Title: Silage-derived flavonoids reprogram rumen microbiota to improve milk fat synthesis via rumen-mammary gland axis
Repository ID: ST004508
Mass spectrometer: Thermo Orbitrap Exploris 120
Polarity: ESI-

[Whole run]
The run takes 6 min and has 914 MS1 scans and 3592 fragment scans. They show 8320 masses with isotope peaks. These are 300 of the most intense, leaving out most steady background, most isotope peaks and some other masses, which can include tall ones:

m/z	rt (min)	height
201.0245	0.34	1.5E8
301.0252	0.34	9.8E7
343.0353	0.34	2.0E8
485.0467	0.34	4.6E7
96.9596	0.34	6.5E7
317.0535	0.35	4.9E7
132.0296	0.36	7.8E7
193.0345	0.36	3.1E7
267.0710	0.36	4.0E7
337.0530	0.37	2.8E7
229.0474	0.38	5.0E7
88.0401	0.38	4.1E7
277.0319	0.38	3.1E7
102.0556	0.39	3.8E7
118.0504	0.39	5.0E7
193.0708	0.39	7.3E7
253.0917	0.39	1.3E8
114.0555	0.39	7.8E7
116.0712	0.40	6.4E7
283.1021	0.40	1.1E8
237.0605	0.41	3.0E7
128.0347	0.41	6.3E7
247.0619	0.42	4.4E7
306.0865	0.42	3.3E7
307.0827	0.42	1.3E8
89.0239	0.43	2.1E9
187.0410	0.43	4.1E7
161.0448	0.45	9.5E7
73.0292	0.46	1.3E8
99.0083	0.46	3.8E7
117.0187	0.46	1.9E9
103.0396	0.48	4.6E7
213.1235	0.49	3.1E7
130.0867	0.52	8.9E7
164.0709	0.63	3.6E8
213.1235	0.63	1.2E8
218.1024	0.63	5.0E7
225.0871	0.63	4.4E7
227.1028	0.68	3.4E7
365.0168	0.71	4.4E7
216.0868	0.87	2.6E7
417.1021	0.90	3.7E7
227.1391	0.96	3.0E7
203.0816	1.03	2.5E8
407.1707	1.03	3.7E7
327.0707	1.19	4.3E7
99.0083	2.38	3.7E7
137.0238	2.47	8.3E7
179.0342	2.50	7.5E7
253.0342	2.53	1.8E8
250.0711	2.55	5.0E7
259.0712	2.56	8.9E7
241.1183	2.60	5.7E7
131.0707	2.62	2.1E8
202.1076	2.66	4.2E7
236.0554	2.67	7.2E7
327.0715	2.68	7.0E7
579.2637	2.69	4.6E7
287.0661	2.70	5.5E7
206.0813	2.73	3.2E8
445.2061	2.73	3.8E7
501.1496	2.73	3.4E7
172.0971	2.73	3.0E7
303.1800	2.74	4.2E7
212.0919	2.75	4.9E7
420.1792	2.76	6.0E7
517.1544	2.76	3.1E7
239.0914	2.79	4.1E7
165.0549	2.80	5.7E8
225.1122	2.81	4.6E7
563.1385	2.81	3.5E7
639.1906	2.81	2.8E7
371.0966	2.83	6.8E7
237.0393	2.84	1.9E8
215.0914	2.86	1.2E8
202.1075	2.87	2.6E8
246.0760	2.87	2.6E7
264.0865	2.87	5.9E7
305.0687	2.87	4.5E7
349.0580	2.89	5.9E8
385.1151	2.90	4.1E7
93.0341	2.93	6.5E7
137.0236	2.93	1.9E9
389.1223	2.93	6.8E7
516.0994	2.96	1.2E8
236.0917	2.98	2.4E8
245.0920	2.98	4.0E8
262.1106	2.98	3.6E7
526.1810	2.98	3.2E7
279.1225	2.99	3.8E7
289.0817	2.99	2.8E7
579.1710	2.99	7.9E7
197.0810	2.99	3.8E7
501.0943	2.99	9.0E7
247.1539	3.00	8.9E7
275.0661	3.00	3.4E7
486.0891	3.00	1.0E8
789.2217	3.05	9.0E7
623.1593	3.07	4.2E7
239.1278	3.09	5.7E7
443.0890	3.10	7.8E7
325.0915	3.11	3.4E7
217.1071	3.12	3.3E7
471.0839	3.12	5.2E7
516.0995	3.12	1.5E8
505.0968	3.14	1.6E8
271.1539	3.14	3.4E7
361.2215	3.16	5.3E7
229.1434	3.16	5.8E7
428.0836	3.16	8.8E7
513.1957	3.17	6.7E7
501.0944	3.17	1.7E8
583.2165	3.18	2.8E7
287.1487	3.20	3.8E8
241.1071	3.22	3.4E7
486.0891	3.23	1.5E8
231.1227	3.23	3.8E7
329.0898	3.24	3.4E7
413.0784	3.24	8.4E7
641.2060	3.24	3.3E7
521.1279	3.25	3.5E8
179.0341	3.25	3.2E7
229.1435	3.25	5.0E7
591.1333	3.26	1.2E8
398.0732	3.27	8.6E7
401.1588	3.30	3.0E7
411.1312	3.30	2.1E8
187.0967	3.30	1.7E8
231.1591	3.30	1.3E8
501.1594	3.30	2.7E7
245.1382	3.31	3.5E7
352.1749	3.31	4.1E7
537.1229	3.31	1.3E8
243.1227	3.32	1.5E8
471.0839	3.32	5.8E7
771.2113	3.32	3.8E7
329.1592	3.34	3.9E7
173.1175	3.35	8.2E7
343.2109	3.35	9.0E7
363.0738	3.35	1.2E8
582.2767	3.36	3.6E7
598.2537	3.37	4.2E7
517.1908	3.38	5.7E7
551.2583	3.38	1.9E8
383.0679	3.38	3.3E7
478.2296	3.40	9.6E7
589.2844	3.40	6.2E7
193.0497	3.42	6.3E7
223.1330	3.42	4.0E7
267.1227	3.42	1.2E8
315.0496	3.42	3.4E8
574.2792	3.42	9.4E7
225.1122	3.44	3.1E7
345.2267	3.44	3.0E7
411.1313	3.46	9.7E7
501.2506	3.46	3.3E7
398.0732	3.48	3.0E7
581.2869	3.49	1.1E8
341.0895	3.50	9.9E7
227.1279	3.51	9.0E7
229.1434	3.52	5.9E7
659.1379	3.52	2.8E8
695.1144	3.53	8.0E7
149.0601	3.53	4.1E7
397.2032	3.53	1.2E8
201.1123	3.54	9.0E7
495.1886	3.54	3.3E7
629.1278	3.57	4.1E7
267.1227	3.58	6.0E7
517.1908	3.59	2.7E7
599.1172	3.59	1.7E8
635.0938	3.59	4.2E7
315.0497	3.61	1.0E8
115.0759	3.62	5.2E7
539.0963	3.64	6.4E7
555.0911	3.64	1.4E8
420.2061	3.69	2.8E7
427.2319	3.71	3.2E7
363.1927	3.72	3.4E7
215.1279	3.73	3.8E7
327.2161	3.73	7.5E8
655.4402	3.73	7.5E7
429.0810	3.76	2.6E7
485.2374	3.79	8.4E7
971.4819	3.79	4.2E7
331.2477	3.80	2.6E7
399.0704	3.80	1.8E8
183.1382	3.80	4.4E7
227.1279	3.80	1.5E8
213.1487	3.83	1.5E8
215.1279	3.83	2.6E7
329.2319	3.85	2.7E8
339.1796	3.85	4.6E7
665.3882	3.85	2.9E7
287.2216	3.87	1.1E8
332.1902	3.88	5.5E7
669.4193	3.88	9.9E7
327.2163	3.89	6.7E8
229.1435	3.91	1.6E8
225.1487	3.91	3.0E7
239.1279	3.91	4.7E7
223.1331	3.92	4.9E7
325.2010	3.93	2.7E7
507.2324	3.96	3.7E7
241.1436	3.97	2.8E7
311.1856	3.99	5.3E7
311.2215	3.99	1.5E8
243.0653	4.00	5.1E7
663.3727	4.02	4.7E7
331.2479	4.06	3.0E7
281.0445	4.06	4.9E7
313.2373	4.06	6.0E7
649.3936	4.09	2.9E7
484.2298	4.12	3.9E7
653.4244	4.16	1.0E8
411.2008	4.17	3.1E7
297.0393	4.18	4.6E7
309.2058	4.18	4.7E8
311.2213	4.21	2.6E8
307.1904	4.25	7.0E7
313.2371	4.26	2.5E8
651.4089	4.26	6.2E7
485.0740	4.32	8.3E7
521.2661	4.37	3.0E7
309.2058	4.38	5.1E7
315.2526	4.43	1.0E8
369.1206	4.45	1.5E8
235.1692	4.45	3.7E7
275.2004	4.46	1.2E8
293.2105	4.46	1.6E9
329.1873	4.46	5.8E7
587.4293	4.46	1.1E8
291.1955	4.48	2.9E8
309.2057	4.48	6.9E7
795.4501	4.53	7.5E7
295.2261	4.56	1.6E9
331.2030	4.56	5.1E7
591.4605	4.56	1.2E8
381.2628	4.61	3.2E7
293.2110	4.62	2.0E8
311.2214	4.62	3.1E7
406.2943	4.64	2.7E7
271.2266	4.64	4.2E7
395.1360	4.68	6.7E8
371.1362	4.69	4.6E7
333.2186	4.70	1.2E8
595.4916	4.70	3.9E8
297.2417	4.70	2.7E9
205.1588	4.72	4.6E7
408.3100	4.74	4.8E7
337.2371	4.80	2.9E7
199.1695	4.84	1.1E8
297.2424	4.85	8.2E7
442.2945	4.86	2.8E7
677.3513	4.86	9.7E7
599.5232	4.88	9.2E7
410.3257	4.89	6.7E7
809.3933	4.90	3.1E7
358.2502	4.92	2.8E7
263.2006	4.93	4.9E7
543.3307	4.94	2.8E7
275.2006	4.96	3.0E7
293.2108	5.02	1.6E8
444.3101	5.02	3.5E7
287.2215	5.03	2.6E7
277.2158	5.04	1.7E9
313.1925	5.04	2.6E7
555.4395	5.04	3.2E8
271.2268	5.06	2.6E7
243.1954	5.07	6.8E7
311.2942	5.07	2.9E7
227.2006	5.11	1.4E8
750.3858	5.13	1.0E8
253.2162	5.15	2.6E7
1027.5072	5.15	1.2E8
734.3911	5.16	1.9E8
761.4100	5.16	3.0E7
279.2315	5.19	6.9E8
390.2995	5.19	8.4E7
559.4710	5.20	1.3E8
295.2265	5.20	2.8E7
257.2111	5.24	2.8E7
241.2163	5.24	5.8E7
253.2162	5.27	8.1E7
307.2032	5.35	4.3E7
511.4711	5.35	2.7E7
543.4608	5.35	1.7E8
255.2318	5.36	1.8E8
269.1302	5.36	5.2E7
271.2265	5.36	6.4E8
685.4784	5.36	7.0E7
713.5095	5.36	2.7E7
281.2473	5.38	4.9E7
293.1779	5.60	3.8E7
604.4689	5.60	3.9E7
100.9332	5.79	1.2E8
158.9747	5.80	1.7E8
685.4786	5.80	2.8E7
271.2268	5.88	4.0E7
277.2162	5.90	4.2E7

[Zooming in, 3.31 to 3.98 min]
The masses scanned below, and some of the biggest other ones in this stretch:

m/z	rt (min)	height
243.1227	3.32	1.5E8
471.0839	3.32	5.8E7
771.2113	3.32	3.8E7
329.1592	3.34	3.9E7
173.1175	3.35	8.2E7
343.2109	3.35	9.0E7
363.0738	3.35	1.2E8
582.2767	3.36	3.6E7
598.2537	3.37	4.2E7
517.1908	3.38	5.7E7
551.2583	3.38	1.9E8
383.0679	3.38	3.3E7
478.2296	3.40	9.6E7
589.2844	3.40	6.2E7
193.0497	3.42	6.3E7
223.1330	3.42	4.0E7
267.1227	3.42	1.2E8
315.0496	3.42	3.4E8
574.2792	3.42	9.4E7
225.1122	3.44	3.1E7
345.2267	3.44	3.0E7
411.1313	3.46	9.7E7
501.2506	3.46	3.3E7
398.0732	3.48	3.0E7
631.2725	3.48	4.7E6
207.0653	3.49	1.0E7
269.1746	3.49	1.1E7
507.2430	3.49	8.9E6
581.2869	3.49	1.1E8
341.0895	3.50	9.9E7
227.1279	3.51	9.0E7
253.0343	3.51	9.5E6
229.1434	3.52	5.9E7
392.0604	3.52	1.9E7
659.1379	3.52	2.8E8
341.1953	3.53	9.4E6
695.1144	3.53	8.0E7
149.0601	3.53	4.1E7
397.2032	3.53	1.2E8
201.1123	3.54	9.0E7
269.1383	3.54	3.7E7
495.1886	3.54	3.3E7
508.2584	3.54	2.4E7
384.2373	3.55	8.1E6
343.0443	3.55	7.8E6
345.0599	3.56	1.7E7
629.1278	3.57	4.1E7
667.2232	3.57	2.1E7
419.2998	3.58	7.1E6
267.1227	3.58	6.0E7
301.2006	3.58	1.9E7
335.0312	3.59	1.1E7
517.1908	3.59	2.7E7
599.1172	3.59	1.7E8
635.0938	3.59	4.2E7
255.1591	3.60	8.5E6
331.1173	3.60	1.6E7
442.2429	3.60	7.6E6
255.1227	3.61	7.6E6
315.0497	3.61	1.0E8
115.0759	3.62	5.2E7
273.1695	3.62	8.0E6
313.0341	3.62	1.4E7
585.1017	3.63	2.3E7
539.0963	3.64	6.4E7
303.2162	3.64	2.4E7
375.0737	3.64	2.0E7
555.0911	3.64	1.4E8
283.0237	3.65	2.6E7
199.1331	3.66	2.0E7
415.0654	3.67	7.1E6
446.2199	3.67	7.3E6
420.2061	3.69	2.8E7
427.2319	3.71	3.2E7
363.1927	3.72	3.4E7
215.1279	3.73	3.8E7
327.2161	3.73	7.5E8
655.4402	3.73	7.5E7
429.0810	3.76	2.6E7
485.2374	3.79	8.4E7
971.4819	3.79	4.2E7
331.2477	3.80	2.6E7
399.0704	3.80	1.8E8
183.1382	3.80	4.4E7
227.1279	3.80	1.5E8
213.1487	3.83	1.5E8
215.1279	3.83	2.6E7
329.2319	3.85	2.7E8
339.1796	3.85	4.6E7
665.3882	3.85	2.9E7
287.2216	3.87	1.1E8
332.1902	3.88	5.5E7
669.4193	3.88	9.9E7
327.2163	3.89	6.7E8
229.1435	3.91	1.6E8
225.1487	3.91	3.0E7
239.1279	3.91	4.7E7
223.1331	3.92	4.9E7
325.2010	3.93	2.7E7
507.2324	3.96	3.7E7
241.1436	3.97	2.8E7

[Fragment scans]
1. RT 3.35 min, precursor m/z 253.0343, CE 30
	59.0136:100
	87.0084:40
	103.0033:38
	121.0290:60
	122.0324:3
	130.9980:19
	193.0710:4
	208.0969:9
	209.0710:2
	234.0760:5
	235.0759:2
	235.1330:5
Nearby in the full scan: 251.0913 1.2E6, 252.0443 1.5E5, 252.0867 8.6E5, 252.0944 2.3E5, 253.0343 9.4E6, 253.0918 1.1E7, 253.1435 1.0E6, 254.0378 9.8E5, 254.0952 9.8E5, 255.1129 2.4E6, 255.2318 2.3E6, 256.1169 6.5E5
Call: [M-H]- of C11H10O7; best candidate, uncertain: Benzoyl meso-tartaric acid, O=C(OC(C(=O)O)C(O)C(=O)O)c1ccccc1. Likely class: Benzene and substituted derivatives. The spectrum may be mixed.
Assigned peaks:
130.9980: C4H3O5- loss of C7H6O2
121.0290: C7H5O2- loss of C4H4O5
103.0033: C3H3O4- loss of C8H6O3
87.0084: C3H3O3- loss of C8H6O4
59.0136: C2H3O2- loss of C9H6O5
Structure candidates for C11H10O7 [M-H]-, most likely first:
Benzoyl meso-tartaric acid, O=C(OC(C(=O)O)C(O)C(=O)O)c1ccccc1: 0.66
4-benzoyloxy-2,3-dihydroxy-4-oxobutanoic acid, O=C(OC(=O)C(O)C(O)C(=O)O)c1ccccc1: 0.08
other: 0.26

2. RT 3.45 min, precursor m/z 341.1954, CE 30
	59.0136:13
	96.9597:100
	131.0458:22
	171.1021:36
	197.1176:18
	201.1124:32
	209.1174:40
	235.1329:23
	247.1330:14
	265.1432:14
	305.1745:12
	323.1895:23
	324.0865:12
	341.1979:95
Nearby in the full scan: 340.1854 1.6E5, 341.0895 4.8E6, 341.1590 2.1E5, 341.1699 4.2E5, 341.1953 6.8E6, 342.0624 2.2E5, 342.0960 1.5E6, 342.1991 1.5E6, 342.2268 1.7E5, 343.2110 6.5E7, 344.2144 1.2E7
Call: Likely formula C18H30O6 ([M-H]-, ion C18H29O6-).
Assigned peaks:
341.1979: precursor
305.1745: C18H25O4- loss of 2 H2O
265.1432: C15H21O4- loss of C3H8O2
247.1330: C15H19O3-
235.1329: C14H19O3- loss of C4H10O3
209.1174: C12H17O3- loss of C6H12O3
201.1124: C10H17O4- loss of C8H12O2
197.1176: C11H17O3- loss of C7H12O3
171.1021: C9H15O3- loss of C9H14O3
59.0136: C2H3O2-

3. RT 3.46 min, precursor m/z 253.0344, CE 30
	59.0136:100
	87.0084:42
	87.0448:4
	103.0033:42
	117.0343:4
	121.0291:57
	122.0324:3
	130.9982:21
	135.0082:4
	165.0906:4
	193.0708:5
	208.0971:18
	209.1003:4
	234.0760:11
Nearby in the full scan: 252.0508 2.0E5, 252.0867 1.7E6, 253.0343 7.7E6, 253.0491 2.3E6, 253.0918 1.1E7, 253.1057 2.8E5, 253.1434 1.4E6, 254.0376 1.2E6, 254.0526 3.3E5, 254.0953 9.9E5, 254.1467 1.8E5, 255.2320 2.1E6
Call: Composition C11H9O7-; not identified further. Likely class: Benzene and substituted derivatives.
Assigned peaks:
130.9982: C4H3O5- loss of C7H6O2
121.0291: C7H5O2- loss of C4H4O5
117.0343: C8H5O- loss of C3H4O6
103.0033: C3H3O4- loss of C8H6O3
87.0084: C3H3O3- loss of C8H6O4
59.0136: C2H3O2- loss of C9H6O5

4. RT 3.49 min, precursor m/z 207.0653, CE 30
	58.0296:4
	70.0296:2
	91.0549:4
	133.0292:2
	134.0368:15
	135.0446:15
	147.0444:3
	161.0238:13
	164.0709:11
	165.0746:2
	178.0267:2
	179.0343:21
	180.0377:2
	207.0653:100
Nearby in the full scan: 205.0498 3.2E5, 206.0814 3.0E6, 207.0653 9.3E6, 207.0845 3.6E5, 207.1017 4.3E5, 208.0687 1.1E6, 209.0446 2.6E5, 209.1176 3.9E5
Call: Level 3: C11H12O4 | [M-H]- | Ethyl caffeate or isomer | O(CC)C(=O)C=Cc1ccc(O)c(O)c1.
Assigned peaks:
207.0653: precursor
179.0343: C9H7O4- loss of C2H4
178.0267: C9H6O4-•
161.0238: C9H5O3- loss of C2H6O
135.0446: C8H7O2- loss of C3H4O2
134.0368: C8H6O2-•
133.0292: C8H5O2- loss of C3H6O2

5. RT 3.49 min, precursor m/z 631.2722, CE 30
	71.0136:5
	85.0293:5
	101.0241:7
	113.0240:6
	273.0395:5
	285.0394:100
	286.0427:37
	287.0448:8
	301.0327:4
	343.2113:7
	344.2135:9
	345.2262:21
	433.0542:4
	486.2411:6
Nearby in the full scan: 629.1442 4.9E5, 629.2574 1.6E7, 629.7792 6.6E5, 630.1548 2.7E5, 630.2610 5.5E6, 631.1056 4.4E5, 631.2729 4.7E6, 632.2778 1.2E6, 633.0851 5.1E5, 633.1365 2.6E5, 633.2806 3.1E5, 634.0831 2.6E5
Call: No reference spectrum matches. No formula scored well. Fragments with one fitting formula: 113.0240 C5H5O3-, 101.0241 C4H5O3-, 85.0293 C4H5O2-, 71.0136 C3H3O2-.

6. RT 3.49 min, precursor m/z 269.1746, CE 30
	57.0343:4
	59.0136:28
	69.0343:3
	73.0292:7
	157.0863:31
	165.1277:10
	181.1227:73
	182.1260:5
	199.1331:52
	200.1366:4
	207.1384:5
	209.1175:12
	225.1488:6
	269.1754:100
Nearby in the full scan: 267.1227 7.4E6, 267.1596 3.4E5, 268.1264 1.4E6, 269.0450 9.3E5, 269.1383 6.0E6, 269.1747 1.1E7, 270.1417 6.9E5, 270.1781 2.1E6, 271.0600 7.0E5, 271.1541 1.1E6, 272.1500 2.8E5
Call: Composition C15H25O4-; not identified further.
Assigned peaks:
269.1754: precursor
225.1488: C13H21O3- loss of C2H4O
209.1175: C12H17O3- loss of C3H8O
207.1384: C13H19O2- loss of C2H6O2
199.1331: C11H19O3- loss of C4H6O
181.1227: C11H17O2- loss of C4H8O2
165.1277: C11H17O- loss of C4H8O3
157.0863: C8H13O3- loss of C7H12O
73.0292: C3H5O2- loss of C12H20O2
59.0136: C2H3O2-
57.0343: C3H5O-

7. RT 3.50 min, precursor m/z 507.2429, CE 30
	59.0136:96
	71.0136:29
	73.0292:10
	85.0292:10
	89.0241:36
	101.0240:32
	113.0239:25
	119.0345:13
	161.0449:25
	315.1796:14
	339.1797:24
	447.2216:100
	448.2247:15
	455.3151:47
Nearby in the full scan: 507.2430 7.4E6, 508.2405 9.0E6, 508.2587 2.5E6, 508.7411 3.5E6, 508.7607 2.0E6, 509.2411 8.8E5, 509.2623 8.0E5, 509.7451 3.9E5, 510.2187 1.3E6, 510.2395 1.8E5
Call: Likely formula C21H36O10 ([M+CH3COO]-, ion C23H39O12-). Likely class: Prenol lipids.
Assigned peaks:
447.2216: C21H35O10- loss of C2H4O2
339.1797: C18H27O6- loss of C5H12O6
315.1796: C16H27O6- loss of C7H12O6
161.0449: C6H9O5-
119.0345: C4H7O4-
113.0239: C5H5O3-
101.0240: C4H5O3-
89.0241: C3H5O3-
85.0292: C4H5O2-
73.0292: C3H5O2-
71.0136: C3H3O2-
59.0136: C2H3O2-

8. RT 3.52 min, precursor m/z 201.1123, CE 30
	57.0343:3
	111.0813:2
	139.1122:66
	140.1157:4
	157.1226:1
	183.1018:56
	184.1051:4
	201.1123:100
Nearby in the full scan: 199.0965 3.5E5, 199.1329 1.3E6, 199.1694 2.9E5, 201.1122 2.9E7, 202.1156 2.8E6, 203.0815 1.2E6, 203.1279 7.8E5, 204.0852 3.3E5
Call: Level 2: Sebacic acid | C10H18O4 | [M-H]- | O=C(O)CCCCCCCCC(=O)O In shorthand, FA 10:1;O2. (Lipids and lipid-like molecules > Fatty Acyls).
Assigned peaks:
201.1123: precursor
183.1018: C10H15O3- loss of H2O
157.1226: C9H17O2- loss of CO2
139.1122: C9H15O- loss of CH2O3
111.0813: C7H11O- loss of C3H6O3
57.0343: C3H5O- loss of C7H12O3

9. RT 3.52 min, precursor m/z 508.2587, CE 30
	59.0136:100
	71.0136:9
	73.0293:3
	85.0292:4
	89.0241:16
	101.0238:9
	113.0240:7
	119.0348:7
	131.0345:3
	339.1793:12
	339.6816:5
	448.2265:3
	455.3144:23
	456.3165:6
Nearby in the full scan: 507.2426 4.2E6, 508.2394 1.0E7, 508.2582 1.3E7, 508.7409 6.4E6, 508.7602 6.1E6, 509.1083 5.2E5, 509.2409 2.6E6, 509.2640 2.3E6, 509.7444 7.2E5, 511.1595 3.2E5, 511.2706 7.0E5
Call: Reads as multiply charged ion. This ion alone may not settle the call. The spectrum may be mixed.

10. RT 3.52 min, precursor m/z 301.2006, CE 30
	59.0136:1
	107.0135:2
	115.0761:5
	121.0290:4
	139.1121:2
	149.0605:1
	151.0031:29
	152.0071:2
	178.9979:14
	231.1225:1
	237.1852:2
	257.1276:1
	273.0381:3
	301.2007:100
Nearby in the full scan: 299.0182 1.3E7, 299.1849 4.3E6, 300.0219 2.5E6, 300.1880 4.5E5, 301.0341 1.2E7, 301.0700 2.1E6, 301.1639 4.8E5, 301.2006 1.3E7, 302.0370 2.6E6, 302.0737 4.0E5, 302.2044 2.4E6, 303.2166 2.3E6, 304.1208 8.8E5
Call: Tentative composition C16H29O5-. The spectrum may be mixed.

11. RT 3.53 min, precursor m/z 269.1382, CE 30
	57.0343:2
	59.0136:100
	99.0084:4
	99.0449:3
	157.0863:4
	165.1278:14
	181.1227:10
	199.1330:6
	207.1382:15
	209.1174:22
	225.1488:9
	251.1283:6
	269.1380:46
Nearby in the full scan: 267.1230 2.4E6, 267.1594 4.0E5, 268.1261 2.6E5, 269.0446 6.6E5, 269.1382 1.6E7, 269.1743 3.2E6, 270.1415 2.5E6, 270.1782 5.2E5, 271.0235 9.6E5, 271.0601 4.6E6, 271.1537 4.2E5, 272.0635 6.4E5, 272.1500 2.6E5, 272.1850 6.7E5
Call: Composition C14H21O5-; not identified further.
Assigned peaks:
269.1380: precursor
251.1283: C14H19O4- loss of H2O
225.1488: C13H21O3- loss of CO2
209.1174: C12H17O3- loss of C2H4O2
207.1382: C13H19O2- loss of CH2O3
199.1330: C11H19O3- loss of C3H2O2
181.1227: C11H17O2- loss of C3H4O3
165.1278: C11H17O- loss of C3H4O4
157.0863: C8H13O3- loss of C6H8O2
59.0136: C2H3O2-

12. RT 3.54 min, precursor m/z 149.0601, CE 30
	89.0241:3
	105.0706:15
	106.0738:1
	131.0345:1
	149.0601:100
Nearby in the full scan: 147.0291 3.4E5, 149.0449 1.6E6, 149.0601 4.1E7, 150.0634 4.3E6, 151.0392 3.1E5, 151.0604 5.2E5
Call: Likely formula C9H10O2 ([M-H]-, ion C9H9O2-).
Assigned peaks:
149.0601: precursor
105.0706: C8H9- loss of CO2
Structure candidates for C9H10O2 [M-H]-, most likely first:
Hydrocinnamic acid, O=C(O)CCc1ccccc1: 0.22
2,4-dimethylbenzoic acid, Cc1ccc(C(=O)O)c(C)c1: 0.10
3,4-Dimethylbenzoic acid, Cc1ccc(C(=O)O)cc1C: 0.09
2,3-dimethylbenzoic acid, Cc1cccc(C(=O)O)c1C: 0.08
3,5-dimethylbenzoic acid, Cc1cc(C)cc(C(=O)O)c1: 0.06
other: 0.45

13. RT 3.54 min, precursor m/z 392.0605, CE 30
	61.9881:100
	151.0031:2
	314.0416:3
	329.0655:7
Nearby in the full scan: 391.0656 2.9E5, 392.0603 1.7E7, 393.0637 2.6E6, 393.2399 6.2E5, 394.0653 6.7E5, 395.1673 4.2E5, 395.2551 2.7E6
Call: Formula only (level 4): ion C17H14NO10-; adduct uncertain.

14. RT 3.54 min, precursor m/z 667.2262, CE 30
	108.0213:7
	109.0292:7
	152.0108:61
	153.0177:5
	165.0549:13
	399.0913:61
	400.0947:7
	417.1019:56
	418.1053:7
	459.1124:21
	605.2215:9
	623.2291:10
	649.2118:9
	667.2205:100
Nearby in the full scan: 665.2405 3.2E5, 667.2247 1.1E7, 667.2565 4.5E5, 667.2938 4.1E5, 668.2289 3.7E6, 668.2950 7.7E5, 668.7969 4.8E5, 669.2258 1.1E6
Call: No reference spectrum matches. Tentative formulas, best first: C29H39N4O12S-, score 0.21. Fragments with one fitting formula: 109.0292 C6H5O2-.

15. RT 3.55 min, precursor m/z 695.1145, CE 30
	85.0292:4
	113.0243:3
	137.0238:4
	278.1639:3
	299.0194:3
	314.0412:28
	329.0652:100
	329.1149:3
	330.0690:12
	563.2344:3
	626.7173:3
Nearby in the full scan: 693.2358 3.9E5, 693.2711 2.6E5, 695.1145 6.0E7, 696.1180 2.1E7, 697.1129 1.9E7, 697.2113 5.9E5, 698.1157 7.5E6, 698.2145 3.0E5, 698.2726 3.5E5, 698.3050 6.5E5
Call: Composition C34H28ClO14-; not identified further. This ion alone may not settle the call.
Assigned peaks:
329.0652: C17H13O7-
314.0412: C16H10O7-•
137.0238: C7H5O3-

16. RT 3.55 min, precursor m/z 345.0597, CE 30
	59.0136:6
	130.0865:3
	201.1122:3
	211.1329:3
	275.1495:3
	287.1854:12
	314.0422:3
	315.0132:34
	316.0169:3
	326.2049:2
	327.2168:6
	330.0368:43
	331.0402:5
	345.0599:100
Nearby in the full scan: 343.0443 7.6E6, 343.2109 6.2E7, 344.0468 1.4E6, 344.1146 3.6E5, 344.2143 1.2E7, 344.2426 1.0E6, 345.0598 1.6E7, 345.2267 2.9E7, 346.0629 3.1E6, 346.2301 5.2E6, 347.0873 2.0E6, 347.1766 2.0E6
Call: Composition C17H13O8-; not identified further.
Assigned peaks:
345.0599: precursor
330.0368: C16H10O8-•
59.0136: C2H3O2-

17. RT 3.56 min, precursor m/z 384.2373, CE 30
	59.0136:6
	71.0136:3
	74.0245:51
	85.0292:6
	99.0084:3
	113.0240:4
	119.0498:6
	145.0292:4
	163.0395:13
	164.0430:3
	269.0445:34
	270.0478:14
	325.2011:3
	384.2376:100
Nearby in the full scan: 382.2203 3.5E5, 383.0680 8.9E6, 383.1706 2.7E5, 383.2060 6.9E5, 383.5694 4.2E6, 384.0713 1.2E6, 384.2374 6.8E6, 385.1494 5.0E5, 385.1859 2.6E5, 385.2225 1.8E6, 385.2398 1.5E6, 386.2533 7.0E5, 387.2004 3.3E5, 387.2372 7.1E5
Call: Likely formula C20H35NO6 ([M-H]-, ion C20H34NO6-). Likely class: Carboxylic acids and derivatives.
Assigned peaks:
384.2376: precursor
325.2011: C18H29O5- loss of C2H5NO
163.0395: C9H7O3-
145.0292: C9H5O2-
119.0498: C8H7O-
113.0240: C5H5O3-
99.0084: C4H3O3-
85.0292: C4H5O2-
74.0245: C2H4NO2-
71.0136: C3H3O2-
59.0136: C2H3O2-

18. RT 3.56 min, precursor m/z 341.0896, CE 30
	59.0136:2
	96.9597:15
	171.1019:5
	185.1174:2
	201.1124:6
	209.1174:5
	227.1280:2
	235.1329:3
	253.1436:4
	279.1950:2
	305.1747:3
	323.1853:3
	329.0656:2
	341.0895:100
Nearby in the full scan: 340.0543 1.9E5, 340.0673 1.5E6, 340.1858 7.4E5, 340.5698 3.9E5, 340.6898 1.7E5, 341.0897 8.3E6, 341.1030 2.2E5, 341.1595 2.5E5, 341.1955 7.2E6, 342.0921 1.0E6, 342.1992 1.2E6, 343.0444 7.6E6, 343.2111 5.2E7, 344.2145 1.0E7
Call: Likely formula C12H22O9S ([M-H]-, ion C12H21O9S-). A better scan would help confirm this.
Assigned peaks:
341.0895: precursor
201.1124: C10H17O4- loss of C2H4O5S
185.1174: C10H17O3- loss of C2H4O6S
171.1019: C9H15O3- loss of C3H6O6S
96.9597: HO4S-
59.0136: C2H3O2-

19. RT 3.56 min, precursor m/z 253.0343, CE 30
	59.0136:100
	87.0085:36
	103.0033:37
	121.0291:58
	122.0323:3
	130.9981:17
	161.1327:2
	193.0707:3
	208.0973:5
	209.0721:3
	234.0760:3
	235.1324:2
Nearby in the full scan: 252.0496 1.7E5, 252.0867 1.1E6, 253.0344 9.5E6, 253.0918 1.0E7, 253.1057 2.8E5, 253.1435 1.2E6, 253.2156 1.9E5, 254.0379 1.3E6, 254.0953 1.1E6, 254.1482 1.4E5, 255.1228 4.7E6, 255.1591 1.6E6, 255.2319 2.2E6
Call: [M-H]- of C11H10O7; best candidate, uncertain: Benzoyl meso-tartaric acid, O=C(OC(C(=O)O)C(O)C(=O)O)c1ccccc1. Likely class: Benzene and substituted derivatives. The spectrum may be mixed.
Assigned peaks:
130.9981: C4H3O5- loss of C7H6O2
121.0291: C7H5O2- loss of C4H4O5
103.0033: C3H3O4- loss of C8H6O3
87.0085: C3H3O3- loss of C8H6O4
59.0136: C2H3O2- loss of C9H6O5
Structure candidates for C11H10O7 [M-H]-, most likely first:
Benzoyl meso-tartaric acid, O=C(OC(C(=O)O)C(O)C(=O)O)c1ccccc1: 0.67
4-benzoyloxy-2,3-dihydroxy-4-oxobutanoic acid, O=C(OC(=O)C(O)C(O)C(=O)O)c1ccccc1: 0.08
other: 0.25

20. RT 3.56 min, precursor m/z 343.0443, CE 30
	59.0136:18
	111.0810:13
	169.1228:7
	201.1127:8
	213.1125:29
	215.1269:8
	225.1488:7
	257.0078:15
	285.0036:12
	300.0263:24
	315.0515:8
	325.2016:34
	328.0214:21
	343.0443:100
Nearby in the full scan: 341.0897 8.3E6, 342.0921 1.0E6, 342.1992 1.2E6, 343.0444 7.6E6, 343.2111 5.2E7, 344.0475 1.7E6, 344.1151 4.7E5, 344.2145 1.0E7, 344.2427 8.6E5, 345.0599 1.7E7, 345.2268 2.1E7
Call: Composition C17H11O8-; not identified further. The spectrum may be mixed.

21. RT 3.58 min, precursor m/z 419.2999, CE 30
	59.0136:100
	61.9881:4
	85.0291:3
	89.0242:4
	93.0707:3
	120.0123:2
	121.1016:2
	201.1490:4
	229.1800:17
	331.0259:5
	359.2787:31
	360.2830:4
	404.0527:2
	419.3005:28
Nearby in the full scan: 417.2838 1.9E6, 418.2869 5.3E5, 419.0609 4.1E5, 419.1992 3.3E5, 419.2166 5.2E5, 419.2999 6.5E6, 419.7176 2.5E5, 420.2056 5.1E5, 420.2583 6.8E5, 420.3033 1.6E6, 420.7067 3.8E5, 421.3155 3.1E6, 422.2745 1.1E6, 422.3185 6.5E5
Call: The ion is best explained as C22H43O7-.
Assigned peaks:
419.3005: precursor
359.2787: C20H39O5- loss of C2H4O2
229.1800: C13H25O3- loss of C9H18O4
201.1490: C11H21O3-
59.0136: C2H3O2-

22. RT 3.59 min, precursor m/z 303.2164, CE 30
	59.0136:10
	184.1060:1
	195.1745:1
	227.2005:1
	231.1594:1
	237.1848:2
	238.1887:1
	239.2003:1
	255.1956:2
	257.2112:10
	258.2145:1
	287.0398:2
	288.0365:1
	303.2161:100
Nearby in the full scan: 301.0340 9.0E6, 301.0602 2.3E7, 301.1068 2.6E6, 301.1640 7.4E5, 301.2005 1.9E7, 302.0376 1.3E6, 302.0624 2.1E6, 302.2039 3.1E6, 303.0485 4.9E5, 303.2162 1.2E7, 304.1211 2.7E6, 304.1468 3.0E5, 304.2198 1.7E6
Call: Composition C16H31O5-; not identified further.
Assigned peaks:
303.2161: precursor
257.2112: C15H29O3- loss of CH2O2
255.1956: C15H27O3- loss of CH4O2
239.2003: C15H27O2- loss of CH2O2 + H2O
237.1848: C15H25O2-
231.1594: C12H23O4- loss of C4H8O
227.2005: C14H27O2- loss of C2H4O3
195.1745: C13H23O- loss of C3H8O4
59.0136: C2H3O2-

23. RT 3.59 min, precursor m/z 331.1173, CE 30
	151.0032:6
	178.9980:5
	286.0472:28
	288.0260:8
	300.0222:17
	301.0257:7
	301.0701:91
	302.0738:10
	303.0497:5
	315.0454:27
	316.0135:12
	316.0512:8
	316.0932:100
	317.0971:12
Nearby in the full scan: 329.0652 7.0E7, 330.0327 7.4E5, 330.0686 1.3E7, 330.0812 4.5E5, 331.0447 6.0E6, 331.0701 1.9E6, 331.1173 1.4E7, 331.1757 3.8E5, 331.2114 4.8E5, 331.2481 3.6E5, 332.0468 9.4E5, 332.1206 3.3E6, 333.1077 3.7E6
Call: Likely formula C18H20O6 ([M-H]-, ion C18H19O6-).
Assigned peaks:
316.0932: C17H16O6-•
301.0701: C16H13O6- loss of C2H6

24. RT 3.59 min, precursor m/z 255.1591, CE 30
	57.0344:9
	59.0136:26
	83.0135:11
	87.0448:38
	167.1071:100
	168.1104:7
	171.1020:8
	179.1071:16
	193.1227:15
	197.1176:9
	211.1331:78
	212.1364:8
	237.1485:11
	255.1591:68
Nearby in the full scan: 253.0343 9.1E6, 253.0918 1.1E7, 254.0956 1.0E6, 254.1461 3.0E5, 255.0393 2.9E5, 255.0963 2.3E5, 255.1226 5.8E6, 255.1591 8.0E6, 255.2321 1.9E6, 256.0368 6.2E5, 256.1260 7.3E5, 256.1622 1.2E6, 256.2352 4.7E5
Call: Composition C14H23O4-; not identified further.
Assigned peaks:
255.1591: precursor
237.1485: C14H21O3- loss of H2O
211.1331: C12H19O3- loss of C2H4O
197.1176: C11H17O3- loss of C3H6O
193.1227: C12H17O2- loss of C2H6O2
179.1071: C11H15O2- loss of C3H8O2
171.1020: C9H15O3- loss of C5H8O
167.1071: C10H15O2- loss of C4H8O2
87.0448: C4H7O2- loss of C10H16O2
83.0135: C4H3O2- loss of C10H20O2
59.0136: C2H3O2- loss of C12H20O2
57.0344: C3H5O- loss of C11H18O3

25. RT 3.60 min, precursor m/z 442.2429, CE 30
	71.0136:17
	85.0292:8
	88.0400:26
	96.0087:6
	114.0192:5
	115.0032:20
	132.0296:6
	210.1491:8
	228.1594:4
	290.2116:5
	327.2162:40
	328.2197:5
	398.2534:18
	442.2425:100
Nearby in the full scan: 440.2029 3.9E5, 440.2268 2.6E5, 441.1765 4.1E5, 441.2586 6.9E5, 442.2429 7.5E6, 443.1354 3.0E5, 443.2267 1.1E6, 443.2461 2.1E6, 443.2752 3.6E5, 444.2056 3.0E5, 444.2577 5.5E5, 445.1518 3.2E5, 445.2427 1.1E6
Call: Composition C22H36NO8-; not identified further. Likely class: Carboxylic acids and derivatives.
Assigned peaks:
442.2425: precursor
398.2534: C21H36NO6- loss of CO2
327.2162: C18H31O5- loss of C4H5NO3
290.2116: C18H28NO2- loss of C4H8O6
228.1594: C12H22NO3-
210.1491: C12H20NO2-
132.0296: C4H6NO4-
115.0032: C4H3O4-
114.0192: C4H4NO3-
96.0087: C4H2NO2-
88.0400: C3H6NO2-
85.0292: C4H5O2-
71.0136: C3H3O2-

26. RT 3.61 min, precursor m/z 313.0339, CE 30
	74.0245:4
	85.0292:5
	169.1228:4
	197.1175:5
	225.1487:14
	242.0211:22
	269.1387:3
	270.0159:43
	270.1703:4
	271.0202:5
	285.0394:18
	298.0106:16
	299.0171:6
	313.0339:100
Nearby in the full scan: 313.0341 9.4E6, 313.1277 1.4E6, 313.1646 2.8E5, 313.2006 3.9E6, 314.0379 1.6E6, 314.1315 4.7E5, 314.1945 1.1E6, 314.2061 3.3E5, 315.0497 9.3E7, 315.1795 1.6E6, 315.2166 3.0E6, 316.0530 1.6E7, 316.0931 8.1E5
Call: Likely formula C16H10O7 ([M-H]-, ion C16H9O7-).
Assigned peaks:
313.0339: precursor
285.0394: C15H9O6- loss of CO

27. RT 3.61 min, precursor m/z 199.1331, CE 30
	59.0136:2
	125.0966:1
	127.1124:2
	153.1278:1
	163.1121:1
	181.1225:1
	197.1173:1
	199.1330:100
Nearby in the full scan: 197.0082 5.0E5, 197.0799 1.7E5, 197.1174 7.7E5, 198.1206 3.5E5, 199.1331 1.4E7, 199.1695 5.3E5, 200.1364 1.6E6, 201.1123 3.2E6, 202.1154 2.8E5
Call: Composition C11H19O3-; not identified further.
Assigned peaks:
199.1330: precursor
181.1225: C11H17O2- loss of H2O
163.1121: C11H15O- loss of 2 H2O
153.1278: C10H17O- loss of CH2O2
127.1124: C8H15O- loss of C3H4O2
125.0966: C8H13O- loss of C3H6O2
59.0136: C2H3O2- loss of C9H16O

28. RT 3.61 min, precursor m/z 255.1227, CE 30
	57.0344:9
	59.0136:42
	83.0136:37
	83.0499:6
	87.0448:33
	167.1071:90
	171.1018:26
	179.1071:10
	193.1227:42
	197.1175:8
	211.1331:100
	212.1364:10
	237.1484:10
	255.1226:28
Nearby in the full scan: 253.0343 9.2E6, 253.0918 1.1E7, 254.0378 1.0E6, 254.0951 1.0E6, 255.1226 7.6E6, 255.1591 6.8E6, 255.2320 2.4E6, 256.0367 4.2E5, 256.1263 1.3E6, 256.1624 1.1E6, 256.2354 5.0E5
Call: Composition C13H19O5-; not identified further.
Assigned peaks:
255.1226: precursor
211.1331: C12H19O3- loss of CO2
197.1175: C11H17O3- loss of C2H2O2
193.1227: C12H17O2- loss of CH2O3
179.1071: C11H15O2- loss of C2H4O3
171.1018: C9H15O3- loss of C4H4O2
167.1071: C10H15O2- loss of C3H4O3
87.0448: C4H7O2- loss of C9H12O3
83.0499: C5H7O- loss of C8H12O4
83.0136: C4H3O2- loss of C9H16O3
59.0136: C2H3O2- loss of C11H16O3
57.0344: C3H5O- loss of C10H14O4

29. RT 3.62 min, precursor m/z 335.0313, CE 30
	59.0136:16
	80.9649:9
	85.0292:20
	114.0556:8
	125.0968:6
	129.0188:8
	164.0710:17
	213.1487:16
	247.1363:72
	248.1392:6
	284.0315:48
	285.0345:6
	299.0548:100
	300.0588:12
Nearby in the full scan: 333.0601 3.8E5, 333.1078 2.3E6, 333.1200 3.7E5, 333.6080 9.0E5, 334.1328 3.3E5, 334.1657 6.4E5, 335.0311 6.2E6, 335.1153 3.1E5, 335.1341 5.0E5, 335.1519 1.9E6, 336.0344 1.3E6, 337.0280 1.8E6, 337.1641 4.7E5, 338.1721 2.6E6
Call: Likely formula C16H12O6 ([M+Cl]-, ion C16H12ClO6-).

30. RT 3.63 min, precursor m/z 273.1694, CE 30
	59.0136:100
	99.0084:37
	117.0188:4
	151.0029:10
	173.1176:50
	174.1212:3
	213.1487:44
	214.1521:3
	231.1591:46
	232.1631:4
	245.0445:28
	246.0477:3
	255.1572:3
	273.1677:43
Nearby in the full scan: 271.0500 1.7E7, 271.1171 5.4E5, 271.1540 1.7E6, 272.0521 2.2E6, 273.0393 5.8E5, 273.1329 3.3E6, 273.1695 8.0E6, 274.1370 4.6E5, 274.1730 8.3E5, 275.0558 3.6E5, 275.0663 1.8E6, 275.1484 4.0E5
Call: Composition C14H25O5-; not identified further.
Assigned peaks:
273.1677: precursor
231.1591: C12H23O4- loss of C2H2O
213.1487: C12H21O3- loss of C2H4O2
173.1176: C9H17O3- loss of C5H8O2
117.0188: C4H5O4- loss of C10H20O
99.0084: C4H3O3- loss of C10H22O2
59.0136: C2H3O2-

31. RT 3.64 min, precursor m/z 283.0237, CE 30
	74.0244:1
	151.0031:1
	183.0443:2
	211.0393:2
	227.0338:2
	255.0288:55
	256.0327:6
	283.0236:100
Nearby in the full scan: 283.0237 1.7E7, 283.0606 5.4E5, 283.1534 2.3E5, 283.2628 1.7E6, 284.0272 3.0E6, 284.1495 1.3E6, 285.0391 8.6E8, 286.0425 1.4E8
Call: Likely formula C15H8O6 ([M-H]-, ion C15H7O6-).
Assigned peaks:
283.0236: precursor
227.0338: C13H7O4- loss of C2O2
211.0393: C13H7O3- loss of C2O3

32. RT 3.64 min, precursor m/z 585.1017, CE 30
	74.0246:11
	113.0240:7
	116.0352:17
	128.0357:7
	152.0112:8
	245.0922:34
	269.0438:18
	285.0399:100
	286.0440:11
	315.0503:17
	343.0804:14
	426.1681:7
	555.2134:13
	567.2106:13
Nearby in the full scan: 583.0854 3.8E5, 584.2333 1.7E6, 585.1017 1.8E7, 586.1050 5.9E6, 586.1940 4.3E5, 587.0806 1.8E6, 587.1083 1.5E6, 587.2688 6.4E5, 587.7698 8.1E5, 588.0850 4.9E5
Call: Tentative composition C31H21O12-. This ion alone may not settle the call.
Assigned peaks:
315.0503: C16H11O7-
285.0399: C15H9O6-
269.0438: C15H9O5-
113.0240: C5H5O3-

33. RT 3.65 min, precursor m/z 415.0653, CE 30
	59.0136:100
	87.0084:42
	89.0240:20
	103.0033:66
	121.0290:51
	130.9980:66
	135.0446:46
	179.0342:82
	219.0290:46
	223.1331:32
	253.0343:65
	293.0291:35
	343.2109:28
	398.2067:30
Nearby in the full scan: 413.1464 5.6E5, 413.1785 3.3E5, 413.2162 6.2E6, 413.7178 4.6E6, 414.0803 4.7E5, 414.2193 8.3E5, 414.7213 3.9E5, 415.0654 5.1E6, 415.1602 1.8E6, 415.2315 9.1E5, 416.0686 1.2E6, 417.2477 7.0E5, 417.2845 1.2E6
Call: Likely formula C20H16O10 ([M-H]-, ion C20H15O10-).
Assigned peaks:
293.0291: C13H9O8- loss of C7H6O2
253.0343: C11H9O7- loss of C9H6O3
219.0290: C11H7O5- loss of C9H8O5
179.0342: C9H7O4-
135.0446: C8H7O2-
130.9980: C4H3O5-
121.0290: C7H5O2-
103.0033: C3H3O4-
89.0240: C3H5O3-
87.0084: C3H3O3-
59.0136: C2H3O2-
Structure candidates for C20H16O10 [M-H]-, most likely first:
O=C(C=Cc1ccc(O)c(O)c1)OC(C(=O)O)C(OC(=O)c1ccccc1)C(=O)O (in silico): 0.20
other: 0.80

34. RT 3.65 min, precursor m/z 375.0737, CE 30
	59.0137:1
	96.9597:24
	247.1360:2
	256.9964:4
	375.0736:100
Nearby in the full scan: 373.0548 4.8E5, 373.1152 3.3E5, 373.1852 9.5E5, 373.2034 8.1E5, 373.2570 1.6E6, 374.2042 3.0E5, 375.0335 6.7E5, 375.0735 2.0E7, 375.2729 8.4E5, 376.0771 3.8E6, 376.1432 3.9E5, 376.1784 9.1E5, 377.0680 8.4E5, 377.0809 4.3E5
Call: Tentative composition C15H19O9S-.
Assigned peaks:
375.0736: precursor
256.9964: C6H9O9S- loss of C9H10
96.9597: HO4S-

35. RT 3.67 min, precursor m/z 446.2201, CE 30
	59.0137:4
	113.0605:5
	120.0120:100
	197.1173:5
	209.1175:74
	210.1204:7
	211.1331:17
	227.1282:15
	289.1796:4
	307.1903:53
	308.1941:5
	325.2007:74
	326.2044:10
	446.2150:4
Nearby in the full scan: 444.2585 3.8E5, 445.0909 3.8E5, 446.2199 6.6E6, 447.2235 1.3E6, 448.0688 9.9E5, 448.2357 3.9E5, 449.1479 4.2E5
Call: Composition C21H36NO7S-; not identified further.
Assigned peaks:
446.2150: precursor
325.2007: C18H29O5- loss of C3H7NO2S
307.1903: C18H27O4- loss of C3H9NO3S
289.1796: C18H25O3-
227.1282: C12H19O4-
211.1331: C12H19O3-
209.1175: C12H17O3-
197.1173: C11H17O3-
120.0120: C3H6NO2S-
113.0605: C6H9O2-

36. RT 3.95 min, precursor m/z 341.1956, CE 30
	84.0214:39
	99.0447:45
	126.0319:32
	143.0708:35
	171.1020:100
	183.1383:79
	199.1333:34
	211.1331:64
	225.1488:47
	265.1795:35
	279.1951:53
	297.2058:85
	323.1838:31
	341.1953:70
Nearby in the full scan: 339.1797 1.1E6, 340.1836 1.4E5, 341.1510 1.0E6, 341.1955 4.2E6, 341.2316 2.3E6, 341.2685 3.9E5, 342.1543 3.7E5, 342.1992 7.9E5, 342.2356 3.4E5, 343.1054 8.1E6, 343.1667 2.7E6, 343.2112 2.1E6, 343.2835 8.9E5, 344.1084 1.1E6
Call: Composition C18H29O6-; not identified further.
Assigned peaks:
341.1953: precursor
297.2058: C17H29O4- loss of CO2
279.1951: C17H27O3- loss of CH2O3
265.1795: C16H25O3- loss of C2H4O3
225.1488: C13H21O3- loss of C5H8O3
211.1331: C12H19O3- loss of C6H10O3
199.1333: C11H19O3- loss of C7H10O3
183.1383: C11H19O2- loss of C7H10O4
171.1020: C9H15O3- loss of C9H14O3
143.0708: C7H11O3- loss of C11H18O3
126.0319: C6H6O3-•
99.0447: C5H7O2-

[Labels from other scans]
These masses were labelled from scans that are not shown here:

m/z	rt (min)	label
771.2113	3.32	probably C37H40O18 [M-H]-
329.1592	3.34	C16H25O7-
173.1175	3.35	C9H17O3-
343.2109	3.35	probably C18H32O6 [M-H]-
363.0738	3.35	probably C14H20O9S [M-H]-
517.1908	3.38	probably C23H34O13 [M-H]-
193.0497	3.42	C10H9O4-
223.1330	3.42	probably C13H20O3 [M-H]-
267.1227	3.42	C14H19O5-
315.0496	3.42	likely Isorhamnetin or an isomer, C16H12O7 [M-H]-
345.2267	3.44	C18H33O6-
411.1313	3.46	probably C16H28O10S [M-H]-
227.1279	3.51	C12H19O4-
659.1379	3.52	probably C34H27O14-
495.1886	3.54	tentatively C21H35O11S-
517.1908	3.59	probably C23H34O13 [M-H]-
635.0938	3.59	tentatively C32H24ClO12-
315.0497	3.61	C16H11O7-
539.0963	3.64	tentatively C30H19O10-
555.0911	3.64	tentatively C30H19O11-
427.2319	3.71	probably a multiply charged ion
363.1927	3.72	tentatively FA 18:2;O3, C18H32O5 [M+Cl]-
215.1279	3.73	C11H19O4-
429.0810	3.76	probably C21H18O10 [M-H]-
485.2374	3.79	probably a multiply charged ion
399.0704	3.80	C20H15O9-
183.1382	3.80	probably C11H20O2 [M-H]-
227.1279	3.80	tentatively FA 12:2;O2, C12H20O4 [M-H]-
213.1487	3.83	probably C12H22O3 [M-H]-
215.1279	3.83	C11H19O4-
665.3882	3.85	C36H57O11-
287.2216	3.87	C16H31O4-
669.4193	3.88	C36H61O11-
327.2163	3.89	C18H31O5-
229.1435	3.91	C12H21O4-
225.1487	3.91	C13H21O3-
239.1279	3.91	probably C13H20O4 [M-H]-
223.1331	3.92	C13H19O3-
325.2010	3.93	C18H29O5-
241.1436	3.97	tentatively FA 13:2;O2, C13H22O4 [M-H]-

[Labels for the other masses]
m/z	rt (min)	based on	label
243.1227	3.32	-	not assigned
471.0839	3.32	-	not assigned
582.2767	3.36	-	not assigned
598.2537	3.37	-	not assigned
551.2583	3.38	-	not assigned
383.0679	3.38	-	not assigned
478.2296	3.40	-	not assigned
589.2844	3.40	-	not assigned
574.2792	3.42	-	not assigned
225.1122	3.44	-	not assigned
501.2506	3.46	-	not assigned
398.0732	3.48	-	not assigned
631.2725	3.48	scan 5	not assigned
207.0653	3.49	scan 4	tentatively Ethyl caffeate or an isomer, C11H12O4 [M-H]-
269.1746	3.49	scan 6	C15H25O4-
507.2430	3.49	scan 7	probably C21H36O10 [M+CH3COO]-
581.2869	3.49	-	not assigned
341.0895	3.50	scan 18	probably C12H22O9S [M-H]-
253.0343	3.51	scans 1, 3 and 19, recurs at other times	tentatively Benzoyl meso-tartaric acid, C11H10O7 [M-H]- (the spectrum may be mixed) (perhaps background, or a peak's tail)
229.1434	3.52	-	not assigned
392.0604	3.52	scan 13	C17H14NO10-
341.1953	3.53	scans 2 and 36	probably C18H30O6 [M-H]-
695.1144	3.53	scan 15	probably C34H28ClO14-
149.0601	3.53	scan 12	probably C9H10O2 [M-H]-
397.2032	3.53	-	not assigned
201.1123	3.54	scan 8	putatively Sebacic acid, C10H18O4 [M-H]-
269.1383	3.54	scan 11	C14H21O5-
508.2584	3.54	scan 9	probably a multiply charged ion
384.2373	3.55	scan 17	probably C20H35NO6 [M-H]-
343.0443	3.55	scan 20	probably C17H11O8- (the spectrum may be mixed)
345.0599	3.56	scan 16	C17H13O8-
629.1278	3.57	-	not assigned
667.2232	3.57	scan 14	not assigned
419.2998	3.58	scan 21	C22H43O7-
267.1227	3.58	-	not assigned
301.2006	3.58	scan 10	tentatively C16H29O5- (the spectrum may be mixed)
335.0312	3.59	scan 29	probably C16H12O6 [M+Cl]-
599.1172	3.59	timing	probably [2M-H]- of the molecule that gives 335.0312 (C16H12O6)
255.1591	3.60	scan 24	C14H23O4-
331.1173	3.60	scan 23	probably C18H20O6 [M-H]-
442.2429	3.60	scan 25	C22H36NO8-
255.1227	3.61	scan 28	C13H19O5-
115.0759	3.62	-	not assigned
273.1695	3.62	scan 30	C14H25O5-
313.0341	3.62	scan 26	probably C16H10O7 [M-H]-
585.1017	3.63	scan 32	tentatively C31H21O12-
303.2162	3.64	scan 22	C16H31O5-
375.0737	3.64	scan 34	tentatively C15H19O9S-
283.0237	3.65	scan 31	probably C15H8O6 [M-H]-
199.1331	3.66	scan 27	C11H19O3-
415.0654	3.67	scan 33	probably C20H16O10 [M-H]-
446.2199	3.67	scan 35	C21H36NO7S-
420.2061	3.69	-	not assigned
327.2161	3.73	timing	probably [M-H]- of the molecule that gives 363.1927 (tentatively FA 18:2;O3)
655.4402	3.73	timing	probably [2M-H]- of the molecule that gives 363.1927 (tentatively FA 18:2;O3)
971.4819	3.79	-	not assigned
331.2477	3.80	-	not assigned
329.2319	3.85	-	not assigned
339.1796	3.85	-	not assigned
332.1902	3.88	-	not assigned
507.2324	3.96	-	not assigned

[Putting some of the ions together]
- At 3.59 min, 2 masses probably come from one molecule, C16H12O6: 335.0312 [M+Cl]- and 599.1172 [2M-H]-.
- At 3.72 min, 3 masses probably come from one molecule, tentatively FA 18:2;O3 (C18H32O5): 363.1927 [M+Cl]-, 327.2161 [M-H]- and 655.4402 [2M-H]-.